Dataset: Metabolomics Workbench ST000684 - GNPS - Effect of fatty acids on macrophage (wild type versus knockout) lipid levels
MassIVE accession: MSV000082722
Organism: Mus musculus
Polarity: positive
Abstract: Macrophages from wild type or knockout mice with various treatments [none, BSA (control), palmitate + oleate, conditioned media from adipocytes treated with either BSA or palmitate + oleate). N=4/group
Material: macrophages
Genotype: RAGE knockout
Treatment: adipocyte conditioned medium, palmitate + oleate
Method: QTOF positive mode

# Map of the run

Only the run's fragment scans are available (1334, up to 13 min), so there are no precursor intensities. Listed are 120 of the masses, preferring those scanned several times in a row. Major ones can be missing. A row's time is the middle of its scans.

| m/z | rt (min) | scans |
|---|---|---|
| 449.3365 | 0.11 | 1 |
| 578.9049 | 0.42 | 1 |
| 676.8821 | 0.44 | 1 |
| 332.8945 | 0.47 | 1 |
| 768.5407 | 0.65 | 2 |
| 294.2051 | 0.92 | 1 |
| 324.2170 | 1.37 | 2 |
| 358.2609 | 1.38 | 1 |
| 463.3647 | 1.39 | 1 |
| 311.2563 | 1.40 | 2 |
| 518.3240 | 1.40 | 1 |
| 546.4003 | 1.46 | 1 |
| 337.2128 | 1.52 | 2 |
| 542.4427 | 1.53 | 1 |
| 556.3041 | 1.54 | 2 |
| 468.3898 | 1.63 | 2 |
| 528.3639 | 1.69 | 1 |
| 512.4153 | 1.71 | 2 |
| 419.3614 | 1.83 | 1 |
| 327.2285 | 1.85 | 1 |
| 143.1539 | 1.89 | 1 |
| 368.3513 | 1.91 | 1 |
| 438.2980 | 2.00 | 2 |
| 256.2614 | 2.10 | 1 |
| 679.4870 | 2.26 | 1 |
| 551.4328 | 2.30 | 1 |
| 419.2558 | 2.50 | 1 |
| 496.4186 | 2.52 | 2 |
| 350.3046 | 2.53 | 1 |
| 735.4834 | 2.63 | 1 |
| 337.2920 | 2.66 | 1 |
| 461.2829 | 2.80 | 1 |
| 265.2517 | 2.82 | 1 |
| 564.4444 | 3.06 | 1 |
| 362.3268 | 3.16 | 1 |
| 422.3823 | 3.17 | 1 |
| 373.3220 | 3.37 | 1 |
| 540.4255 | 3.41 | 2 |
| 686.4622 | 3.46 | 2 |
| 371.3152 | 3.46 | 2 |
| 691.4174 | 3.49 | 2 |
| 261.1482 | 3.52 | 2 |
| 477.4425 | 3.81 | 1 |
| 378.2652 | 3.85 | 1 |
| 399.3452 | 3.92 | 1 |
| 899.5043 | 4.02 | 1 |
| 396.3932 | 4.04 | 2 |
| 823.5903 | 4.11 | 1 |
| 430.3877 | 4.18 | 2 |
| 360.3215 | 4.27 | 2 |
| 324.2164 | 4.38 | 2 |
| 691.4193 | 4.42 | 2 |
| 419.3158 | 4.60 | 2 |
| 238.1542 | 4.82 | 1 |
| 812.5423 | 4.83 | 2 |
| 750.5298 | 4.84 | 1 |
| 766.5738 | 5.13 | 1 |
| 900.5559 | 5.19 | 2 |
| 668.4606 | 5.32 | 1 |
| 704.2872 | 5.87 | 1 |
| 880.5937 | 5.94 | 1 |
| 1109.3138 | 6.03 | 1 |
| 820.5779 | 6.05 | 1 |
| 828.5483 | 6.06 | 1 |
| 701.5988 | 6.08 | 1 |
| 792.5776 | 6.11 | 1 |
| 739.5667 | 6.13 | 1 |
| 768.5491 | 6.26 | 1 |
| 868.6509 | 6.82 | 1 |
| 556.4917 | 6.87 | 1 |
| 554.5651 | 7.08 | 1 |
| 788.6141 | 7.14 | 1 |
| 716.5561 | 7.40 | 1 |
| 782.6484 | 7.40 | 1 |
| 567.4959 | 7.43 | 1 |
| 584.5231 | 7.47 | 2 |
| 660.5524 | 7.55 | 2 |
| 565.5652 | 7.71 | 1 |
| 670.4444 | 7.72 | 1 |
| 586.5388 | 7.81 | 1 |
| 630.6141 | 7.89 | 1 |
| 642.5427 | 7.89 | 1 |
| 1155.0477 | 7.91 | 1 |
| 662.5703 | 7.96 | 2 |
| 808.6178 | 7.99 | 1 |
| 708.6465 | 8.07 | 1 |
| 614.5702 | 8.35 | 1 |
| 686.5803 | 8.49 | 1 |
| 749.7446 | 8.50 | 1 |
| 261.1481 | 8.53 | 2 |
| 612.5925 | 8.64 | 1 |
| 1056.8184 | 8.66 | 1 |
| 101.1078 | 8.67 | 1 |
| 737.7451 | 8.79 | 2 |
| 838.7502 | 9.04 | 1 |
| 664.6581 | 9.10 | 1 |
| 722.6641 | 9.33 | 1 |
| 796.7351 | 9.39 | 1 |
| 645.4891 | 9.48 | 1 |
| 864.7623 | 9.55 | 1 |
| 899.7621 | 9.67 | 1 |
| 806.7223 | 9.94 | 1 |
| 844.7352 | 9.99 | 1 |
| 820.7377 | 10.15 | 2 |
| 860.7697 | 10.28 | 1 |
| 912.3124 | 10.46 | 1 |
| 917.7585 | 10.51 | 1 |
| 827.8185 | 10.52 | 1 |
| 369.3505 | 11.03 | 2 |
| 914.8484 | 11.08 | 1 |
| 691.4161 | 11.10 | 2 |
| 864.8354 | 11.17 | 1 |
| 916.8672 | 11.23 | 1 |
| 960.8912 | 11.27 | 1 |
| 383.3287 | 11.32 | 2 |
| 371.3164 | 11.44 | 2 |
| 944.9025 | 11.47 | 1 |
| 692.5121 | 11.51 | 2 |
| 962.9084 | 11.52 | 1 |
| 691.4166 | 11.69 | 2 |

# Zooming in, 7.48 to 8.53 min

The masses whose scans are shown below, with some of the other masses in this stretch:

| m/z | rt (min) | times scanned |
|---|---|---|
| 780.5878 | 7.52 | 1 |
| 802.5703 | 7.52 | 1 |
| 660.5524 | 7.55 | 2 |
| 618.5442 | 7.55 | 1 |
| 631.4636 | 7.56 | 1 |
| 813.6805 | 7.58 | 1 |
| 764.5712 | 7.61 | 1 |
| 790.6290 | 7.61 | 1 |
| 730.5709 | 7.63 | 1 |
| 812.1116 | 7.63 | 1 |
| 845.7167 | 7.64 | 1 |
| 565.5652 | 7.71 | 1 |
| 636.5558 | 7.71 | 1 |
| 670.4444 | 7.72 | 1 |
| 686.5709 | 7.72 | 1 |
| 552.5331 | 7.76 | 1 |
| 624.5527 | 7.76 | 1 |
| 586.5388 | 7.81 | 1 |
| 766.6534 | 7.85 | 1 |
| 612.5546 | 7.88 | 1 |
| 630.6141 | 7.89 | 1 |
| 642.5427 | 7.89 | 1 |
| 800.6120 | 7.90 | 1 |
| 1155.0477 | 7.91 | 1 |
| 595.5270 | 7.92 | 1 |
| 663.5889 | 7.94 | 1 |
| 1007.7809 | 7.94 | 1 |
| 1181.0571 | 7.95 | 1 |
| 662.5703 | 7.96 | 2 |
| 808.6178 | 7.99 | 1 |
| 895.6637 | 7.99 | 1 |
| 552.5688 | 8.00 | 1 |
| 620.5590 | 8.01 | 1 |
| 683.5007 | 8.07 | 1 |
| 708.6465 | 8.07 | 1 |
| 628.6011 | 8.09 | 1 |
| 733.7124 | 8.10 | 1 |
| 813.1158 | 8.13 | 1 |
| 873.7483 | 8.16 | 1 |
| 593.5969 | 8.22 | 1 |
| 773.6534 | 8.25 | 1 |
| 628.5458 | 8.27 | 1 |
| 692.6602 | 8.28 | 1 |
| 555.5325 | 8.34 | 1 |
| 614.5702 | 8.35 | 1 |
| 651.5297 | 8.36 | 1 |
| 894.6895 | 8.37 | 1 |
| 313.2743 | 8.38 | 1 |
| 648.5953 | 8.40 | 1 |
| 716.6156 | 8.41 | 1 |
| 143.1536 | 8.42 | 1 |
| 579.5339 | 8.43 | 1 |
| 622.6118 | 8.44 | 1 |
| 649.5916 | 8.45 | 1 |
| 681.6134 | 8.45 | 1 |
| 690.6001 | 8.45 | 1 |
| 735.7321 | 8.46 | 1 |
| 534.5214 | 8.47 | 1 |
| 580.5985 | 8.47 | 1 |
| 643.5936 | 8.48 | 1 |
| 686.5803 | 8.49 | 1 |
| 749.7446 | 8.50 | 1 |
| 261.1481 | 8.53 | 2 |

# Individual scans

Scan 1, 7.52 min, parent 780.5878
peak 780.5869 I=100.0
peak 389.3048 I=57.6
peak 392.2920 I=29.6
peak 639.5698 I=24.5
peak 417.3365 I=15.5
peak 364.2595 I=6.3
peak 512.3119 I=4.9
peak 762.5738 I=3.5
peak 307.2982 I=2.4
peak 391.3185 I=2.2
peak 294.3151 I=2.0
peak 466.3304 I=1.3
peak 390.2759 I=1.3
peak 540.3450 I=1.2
A weak lead: PE O-40:5, C45H82NO7P, [M+H]+. (p = 0.52).
Peaks: 307.2982 C21H39O+ | 364.2595 C18H39NO4P+ | 389.3048 C25H41O3+ | 417.3365 C27H45O3+ | 512.3119 C27H47NO6P+ | 639.5698 C43H75O3+ (C2H8NO4P lost) | 762.5738 C45H81NO6P+ (H2O lost) | 780.5869 C45H83NO7P+ precursor

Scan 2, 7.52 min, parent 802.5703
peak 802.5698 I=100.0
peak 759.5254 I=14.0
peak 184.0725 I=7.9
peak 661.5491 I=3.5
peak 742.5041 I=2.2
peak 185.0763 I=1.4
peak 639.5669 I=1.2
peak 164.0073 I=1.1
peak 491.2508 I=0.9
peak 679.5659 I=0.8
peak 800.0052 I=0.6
Elutes with scan 1, and the two masses fit one molecule, C45H82NO7P, as [M+H]+ there and [M+Na]+ here. That would make the ion C45H82NNaO7P+.
Peaks: 164.0073 C2H8NNaO4P+ | 491.2508 C25H41NaO6P+ | 661.5491 C43H74NaO3+ (C2H8NO4P lost) | 759.5254 C43H77NaO7P+ (C2H5N lost) | 802.5698 C45H82NNaO7P+ precursor

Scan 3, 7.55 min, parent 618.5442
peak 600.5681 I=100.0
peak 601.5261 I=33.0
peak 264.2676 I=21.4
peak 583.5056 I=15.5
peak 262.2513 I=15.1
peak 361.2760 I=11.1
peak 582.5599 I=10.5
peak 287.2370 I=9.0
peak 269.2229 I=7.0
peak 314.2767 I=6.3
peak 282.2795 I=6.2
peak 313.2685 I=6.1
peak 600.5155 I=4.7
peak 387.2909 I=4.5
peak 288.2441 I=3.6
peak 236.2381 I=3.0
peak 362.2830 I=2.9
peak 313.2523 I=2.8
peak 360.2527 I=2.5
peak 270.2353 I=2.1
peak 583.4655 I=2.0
Ion formula probably C39H72NO4+.

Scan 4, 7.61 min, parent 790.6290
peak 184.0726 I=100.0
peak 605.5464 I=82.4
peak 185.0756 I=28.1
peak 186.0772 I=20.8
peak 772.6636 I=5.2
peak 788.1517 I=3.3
Fragments are those of a phosphatidylcholine. Mass fits PC 36:0, C44H88NO8P, as [M+H]+.
Peaks: 184.0726 C5H15NO4P+ | 605.5464 C39H73O4+

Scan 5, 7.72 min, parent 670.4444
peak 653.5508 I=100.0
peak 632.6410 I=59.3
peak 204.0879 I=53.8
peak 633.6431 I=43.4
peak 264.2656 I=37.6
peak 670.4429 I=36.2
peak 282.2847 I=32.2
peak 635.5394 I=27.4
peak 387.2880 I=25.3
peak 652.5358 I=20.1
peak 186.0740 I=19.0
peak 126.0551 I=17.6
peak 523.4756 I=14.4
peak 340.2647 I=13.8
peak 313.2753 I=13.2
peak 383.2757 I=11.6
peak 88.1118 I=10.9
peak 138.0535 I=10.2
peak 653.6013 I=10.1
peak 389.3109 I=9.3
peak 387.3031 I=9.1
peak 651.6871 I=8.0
By mass alone: 126.0551 C6H8NO2+, 88.1118 C5H14N+.

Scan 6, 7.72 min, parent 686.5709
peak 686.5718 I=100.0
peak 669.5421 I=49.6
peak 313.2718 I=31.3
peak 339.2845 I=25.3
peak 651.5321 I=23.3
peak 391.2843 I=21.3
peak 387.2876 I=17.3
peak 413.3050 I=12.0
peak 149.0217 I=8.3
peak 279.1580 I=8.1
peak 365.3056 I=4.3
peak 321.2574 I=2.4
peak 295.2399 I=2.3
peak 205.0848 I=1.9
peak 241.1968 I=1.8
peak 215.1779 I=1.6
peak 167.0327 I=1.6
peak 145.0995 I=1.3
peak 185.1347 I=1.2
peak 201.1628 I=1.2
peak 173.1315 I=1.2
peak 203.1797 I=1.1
DG 40:6, C43H72O5, [M+NH4]+; diacylglycerol by its class-specific fragments.
Peaks: 279.1580 C16H23O4+ | 295.2399 C22H31+ | 313.2718 C19H37O3+ | 321.2574 C24H33+ | 365.3056 C23H41O3+ | 387.2876 C25H39O3+ | 391.2843 C24H39O4+ | 413.3050 C27H41O3+ | 651.5321 C43H71O4+ (H2O + NH3 lost) | 669.5421 C43H73O5+ (NH3 lost) | 686.5718 C43H76NO5+ precursor

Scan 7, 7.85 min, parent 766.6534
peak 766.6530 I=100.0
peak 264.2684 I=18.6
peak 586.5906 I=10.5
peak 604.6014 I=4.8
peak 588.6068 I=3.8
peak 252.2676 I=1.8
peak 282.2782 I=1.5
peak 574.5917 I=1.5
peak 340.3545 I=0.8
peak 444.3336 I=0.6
The ion is C46H88NO7+. (p = 0.96).
Peaks: 252.2676 C17H34N+ | 264.2684 C18H34N+ | 282.2782 C18H36NO+ | 340.3545 C22H46NO+ | 574.5917 C39H76NO+ (C7H12O6 lost) | 586.5906 C40H76NO+ (C6H12O6 lost) | 588.6068 C40H78NO+ (C6H10O6 lost) | 604.6014 C40H78NO2+ (C6H10O5 lost) | 766.6530 C46H88NO7+ precursor

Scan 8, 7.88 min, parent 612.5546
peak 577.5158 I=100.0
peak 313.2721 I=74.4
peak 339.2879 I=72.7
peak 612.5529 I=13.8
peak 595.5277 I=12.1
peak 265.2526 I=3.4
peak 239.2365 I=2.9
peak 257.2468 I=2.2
Level 3: DG 16:0_18:1 | C37H70O5 | [M+NH4]+.
Peaks: 313.2721 C19H37O3+ | 339.2879 C21H39O3+ | 577.5158 C37H69O4+ (H2O + NH3 lost) | 595.5277 C37H71O5+ (NH3 lost) | 612.5529 C37H74NO5+ precursor

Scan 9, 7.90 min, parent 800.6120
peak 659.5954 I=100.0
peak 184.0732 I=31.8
The ion is C45H87NO8P+. (p = 1.00). Class: Glycerophospholipids.
Peaks: 184.0732 C5H15NO4P+ | 659.5954 C43H79O4+ (C2H8NO4P lost)

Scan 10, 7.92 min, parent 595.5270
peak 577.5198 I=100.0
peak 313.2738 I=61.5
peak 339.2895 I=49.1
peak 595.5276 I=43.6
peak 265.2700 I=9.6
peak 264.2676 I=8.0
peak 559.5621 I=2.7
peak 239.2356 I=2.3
Elutes with scan 8, and together they fit one molecule, C37H70O5, as [M+NH4]+ there and [M+H]+ here. So this ion is probably C37H71O5+.
Peaks: 313.2738 C19H37O3+ | 339.2895 C21H39O3+ | 577.5198 C37H69O4+ (H2O lost) | 595.5276 C37H71O5+ precursor

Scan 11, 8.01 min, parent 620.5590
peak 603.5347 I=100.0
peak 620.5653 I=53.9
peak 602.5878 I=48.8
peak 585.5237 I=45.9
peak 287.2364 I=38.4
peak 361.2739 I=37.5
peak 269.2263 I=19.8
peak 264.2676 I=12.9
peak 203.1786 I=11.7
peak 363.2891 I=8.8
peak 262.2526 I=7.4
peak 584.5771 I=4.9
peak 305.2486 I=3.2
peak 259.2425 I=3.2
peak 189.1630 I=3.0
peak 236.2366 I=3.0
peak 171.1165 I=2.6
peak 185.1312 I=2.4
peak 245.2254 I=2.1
Mass differences fit NH3 to 603.5347, H2O + NH3 to 585.5237.

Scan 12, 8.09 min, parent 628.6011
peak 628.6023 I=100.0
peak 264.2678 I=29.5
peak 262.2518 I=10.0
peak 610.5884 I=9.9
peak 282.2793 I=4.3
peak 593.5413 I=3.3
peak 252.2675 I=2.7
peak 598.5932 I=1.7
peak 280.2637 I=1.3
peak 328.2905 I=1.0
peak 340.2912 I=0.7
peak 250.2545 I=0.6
The ion is C42H78NO2+. (p = 0.99).
Peaks: 252.2675 C17H34N+ | 262.2518 C18H32N+ | 264.2678 C18H34N+ | 280.2637 C18H34NO+ | 282.2793 C18H36NO+ | 598.5932 C41H76NO+ (CH2O lost) | 610.5884 C42H76NO+ (H2O lost) | 628.6023 C42H78NO2+ precursor

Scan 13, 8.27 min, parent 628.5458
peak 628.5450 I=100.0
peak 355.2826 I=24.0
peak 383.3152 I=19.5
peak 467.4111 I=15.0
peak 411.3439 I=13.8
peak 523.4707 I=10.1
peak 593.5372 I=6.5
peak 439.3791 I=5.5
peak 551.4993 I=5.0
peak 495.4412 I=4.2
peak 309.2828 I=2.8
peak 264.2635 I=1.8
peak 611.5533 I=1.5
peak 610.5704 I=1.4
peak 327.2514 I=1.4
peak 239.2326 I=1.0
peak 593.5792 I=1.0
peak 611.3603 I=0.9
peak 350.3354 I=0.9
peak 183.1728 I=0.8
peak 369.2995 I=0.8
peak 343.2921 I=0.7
The ion is C37H74NO6+. (p = 1.00). Class: Glycerolipids.
Peaks: 327.2514 C19H35O4+ | 355.2826 C21H39O4+ | 383.3152 C23H43O4+ | 411.3439 C25H47O4+ | 439.3791 C27H51O4+ (C10H23NO2 lost) | 467.4111 C29H55O4+ (C8H19NO2 lost) | 495.4412 C31H59O4+ (C6H15NO2 lost) | 523.4707 C33H63O4+ (C4H11NO2 lost) | 551.4993 C35H67O4+ (C2H7NO2 lost) | 628.5450 C37H74NO6+ precursor

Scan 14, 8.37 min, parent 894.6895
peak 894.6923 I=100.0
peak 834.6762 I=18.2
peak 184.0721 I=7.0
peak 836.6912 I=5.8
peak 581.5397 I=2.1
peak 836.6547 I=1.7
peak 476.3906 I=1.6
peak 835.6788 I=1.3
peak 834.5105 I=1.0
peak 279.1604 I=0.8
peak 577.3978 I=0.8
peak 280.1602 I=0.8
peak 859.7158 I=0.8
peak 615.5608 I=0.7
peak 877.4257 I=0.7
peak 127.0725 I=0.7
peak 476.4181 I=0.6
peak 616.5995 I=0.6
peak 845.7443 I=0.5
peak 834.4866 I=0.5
Ion formula probably C52H97NO8P+. This scan alone may not settle the call.

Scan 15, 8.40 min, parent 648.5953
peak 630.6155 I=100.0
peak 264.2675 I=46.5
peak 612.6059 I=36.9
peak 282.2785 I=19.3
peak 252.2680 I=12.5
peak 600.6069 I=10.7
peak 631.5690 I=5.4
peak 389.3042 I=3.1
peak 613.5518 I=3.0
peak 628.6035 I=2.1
Ion formula probably C41H78NO4+. This scan alone may not settle the call. Much of the strong signal is not assigned to this ion.

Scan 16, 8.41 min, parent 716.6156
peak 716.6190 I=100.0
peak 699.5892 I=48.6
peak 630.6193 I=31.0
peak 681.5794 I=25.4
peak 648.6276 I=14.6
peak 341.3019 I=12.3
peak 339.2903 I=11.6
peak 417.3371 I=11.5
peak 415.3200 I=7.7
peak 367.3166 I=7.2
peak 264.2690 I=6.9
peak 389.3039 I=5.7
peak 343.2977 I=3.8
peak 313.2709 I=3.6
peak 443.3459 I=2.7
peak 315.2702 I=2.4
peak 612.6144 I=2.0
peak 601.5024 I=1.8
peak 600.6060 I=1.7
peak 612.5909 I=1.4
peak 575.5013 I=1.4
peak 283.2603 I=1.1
The ion is C45H82NO5+. (p = 0.97). Class: Glycerolipids.
Peaks: 264.2690 C18H34N+ | 313.2709 C19H37O3+ | 339.2903 C21H39O3+ | 341.3019 C21H41O3+ | 343.2977 C24H39O+ | 389.3039 C25H41O3+ | 415.3200 C27H43O3+ | 417.3371 C27H45O3+ | 630.6193 C42H80NO2+ (C3H2O3 lost) | 681.5794 C45H77O4+ (H2O + NH3 lost) | 699.5892 C45H79O5+ (NH3 lost) | 716.6190 C45H82NO5+ precursor

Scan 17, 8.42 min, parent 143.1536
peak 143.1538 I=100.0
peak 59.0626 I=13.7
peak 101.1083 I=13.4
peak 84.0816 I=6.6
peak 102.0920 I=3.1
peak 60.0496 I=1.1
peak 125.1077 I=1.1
Ion formula probably C8H19N2+. This spectrum alone may not be enough to confirm it.

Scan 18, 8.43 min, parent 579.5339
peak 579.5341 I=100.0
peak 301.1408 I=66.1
Ion formula probably C37H71O4+. Another ion of the same compound would help confirm this.

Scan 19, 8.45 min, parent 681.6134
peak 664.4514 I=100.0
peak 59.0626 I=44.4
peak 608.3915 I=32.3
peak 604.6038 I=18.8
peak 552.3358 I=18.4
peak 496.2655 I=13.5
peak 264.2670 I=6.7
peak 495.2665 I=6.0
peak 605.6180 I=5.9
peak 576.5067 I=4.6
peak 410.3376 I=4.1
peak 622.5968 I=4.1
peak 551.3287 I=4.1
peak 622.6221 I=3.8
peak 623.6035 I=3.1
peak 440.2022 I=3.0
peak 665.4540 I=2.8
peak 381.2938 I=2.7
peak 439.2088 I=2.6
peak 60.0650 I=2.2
The ion is C41H81N2O5+. Another ion of the same compound would help confirm this.

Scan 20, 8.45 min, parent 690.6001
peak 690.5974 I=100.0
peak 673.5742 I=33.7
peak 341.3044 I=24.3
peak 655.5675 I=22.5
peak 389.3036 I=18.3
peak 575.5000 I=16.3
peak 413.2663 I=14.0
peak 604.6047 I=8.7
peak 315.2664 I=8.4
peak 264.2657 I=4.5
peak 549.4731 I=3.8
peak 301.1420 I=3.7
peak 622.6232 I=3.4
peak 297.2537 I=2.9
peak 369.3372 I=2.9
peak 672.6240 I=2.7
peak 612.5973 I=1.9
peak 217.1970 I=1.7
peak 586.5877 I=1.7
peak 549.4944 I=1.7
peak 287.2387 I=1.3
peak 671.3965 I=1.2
The ion is C43H80NO5+. (p = 1.00). Class: Glycerolipids.
Peaks: 315.2664 C22H35O+ | 341.3044 C21H41O3+ | 369.3372 C23H45O3+ | 389.3036 C25H41O3+ | 549.4731 C34H63NO4+• | 575.5000 C37H67O4+ (C6H13NO lost) | 586.5877 C40H76NO+ (C3H4O4 lost) | 604.6047 C40H78NO2+ (C3H2O3 lost) | 655.5675 C43H75O4+ (H2O + NH3 lost) | 673.5742 C43H77O5+ (NH3 lost) | 690.5974 C43H80NO5+ precursor

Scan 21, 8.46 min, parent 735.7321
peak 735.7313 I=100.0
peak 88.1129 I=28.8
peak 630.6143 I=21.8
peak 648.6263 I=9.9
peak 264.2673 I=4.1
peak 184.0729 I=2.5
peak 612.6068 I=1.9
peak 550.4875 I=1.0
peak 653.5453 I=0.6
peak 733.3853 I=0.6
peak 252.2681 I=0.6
Candidate ion formulas, none certain: C47H95N2O3+ 0.25. By mass alone: 88.1129 C5H14N+.

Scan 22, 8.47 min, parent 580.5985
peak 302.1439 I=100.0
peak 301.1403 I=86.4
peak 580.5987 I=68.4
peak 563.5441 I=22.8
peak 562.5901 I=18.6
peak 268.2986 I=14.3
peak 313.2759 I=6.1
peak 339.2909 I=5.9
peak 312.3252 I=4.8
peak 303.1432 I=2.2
C38H78NO2+; most likely C38H77NO2 as [M+H]+. No structure assigned. Much of the strong signal is not assigned to this ion.

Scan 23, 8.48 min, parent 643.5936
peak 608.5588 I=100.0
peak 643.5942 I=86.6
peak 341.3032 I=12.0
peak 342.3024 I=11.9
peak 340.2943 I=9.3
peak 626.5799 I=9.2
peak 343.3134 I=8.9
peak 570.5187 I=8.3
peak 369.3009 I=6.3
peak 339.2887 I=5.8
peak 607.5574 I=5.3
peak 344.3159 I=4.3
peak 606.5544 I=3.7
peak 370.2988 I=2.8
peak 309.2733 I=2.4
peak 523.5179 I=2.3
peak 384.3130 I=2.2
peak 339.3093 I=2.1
Ion formula probably C38H79N2O5+. (p = 0.69).
Peaks: 339.2887 C21H39O3+ | 341.3032 C21H41O3+ | 342.3024 C23H38N2+• | 608.5588 C38H74NO4+ (H2O + NH3 lost) | 643.5942 C38H79N2O5+ precursor

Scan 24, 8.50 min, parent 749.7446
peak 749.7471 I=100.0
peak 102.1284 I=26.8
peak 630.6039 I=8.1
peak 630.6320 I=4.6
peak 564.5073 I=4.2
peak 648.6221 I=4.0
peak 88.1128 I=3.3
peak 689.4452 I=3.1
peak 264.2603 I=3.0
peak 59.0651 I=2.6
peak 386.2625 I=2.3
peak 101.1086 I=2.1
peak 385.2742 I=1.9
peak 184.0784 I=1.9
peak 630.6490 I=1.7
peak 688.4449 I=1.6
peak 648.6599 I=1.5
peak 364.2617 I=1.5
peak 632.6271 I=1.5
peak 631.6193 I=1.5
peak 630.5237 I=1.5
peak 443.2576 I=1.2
Candidate ion formulas, none certain: C48H97N2O3+ 0.10. By mass alone: 102.1284 C6H16N+, 88.1128 C5H14N+.

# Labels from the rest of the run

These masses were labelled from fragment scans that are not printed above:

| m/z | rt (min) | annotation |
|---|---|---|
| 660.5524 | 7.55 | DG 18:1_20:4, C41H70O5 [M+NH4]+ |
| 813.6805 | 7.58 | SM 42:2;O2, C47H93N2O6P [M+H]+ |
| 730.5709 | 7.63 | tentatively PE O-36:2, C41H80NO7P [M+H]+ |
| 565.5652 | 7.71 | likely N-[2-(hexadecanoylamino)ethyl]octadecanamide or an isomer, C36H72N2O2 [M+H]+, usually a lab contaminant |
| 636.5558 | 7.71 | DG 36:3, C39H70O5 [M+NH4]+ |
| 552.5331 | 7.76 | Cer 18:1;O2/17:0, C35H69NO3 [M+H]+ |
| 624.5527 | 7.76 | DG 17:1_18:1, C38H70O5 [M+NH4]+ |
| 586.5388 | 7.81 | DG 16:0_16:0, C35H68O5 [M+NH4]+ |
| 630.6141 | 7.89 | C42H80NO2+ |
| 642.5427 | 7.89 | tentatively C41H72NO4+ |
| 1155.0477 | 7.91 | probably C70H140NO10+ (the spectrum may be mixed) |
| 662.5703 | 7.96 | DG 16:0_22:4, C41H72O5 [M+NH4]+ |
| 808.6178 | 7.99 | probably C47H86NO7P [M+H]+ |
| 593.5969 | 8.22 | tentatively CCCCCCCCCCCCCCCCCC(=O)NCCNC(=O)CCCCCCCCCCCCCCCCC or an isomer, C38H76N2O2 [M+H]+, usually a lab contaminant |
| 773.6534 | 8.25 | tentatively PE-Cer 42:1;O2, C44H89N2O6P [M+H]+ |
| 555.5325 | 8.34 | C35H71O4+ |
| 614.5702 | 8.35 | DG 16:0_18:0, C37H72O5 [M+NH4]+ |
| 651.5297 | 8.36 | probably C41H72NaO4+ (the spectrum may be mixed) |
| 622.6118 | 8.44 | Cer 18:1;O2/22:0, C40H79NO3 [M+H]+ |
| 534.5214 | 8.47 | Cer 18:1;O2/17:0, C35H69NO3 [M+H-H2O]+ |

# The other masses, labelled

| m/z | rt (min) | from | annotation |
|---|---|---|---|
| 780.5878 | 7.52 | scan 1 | tentatively PE O-40:5, C45H82NO7P [M+H]+ |
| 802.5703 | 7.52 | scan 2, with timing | probably [M+Na]+ of the molecule that gives 780.5878 (tentatively PE O-40:5) |
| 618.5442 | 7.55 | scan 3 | tentatively C39H72NO4+ |
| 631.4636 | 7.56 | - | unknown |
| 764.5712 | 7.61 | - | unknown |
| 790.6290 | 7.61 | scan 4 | PC 36:0, C44H88NO8P [M+H]+ |
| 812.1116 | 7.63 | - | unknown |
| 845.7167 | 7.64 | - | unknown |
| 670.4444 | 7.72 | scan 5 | unknown |
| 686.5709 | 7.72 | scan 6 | DG 40:6, C43H72O5 [M+NH4]+ |
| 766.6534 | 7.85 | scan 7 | C46H88NO7+ |
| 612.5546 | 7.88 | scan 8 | DG 16:0_18:1, C37H70O5 [M+NH4]+ |
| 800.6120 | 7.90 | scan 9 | C45H87NO8P+ |
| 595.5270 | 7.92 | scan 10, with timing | probably [M+H]+ of the molecule that gives 612.5546 (DG 16:0_18:1) |
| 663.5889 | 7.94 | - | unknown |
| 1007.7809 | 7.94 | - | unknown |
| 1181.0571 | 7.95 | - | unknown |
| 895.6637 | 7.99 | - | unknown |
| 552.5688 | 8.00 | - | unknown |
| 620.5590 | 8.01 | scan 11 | unknown |
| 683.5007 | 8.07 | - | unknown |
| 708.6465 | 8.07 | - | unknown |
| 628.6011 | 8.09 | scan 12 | C42H78NO2+ |
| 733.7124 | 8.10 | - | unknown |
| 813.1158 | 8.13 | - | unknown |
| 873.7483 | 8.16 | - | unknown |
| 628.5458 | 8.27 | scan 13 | C37H74NO6+ |
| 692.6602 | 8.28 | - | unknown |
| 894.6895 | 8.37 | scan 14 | tentatively C52H97NO8P+ |
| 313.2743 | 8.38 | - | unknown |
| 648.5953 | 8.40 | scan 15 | tentatively C41H78NO4+ (the spectrum may be mixed) |
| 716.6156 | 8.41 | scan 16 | C45H82NO5+ |
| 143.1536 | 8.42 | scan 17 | tentatively C8H19N2+ |
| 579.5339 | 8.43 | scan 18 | tentatively C37H71O4+ |
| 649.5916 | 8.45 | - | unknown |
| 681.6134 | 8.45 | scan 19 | probably C41H81N2O5+ |
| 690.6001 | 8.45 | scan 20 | C43H80NO5+ |
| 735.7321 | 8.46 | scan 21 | unknown |
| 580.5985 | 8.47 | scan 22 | probably C38H77NO2 [M+H]+ (the spectrum may be mixed) |
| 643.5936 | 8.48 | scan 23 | tentatively C38H79N2O5+ |
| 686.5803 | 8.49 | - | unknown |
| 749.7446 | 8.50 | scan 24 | unknown |
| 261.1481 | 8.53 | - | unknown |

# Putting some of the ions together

- At 7.52 min, 2 masses probably come from one molecule, tentatively PE O-40:5 (C45H82NO7P): 780.5878 [M+H]+ and 802.5703 [M+Na]+.
- At 7.88 min, 2 masses probably come from one molecule, DG 16:0_18:1 (C37H70O5): 612.5546 [M+NH4]+ and 595.5270 [M+H]+.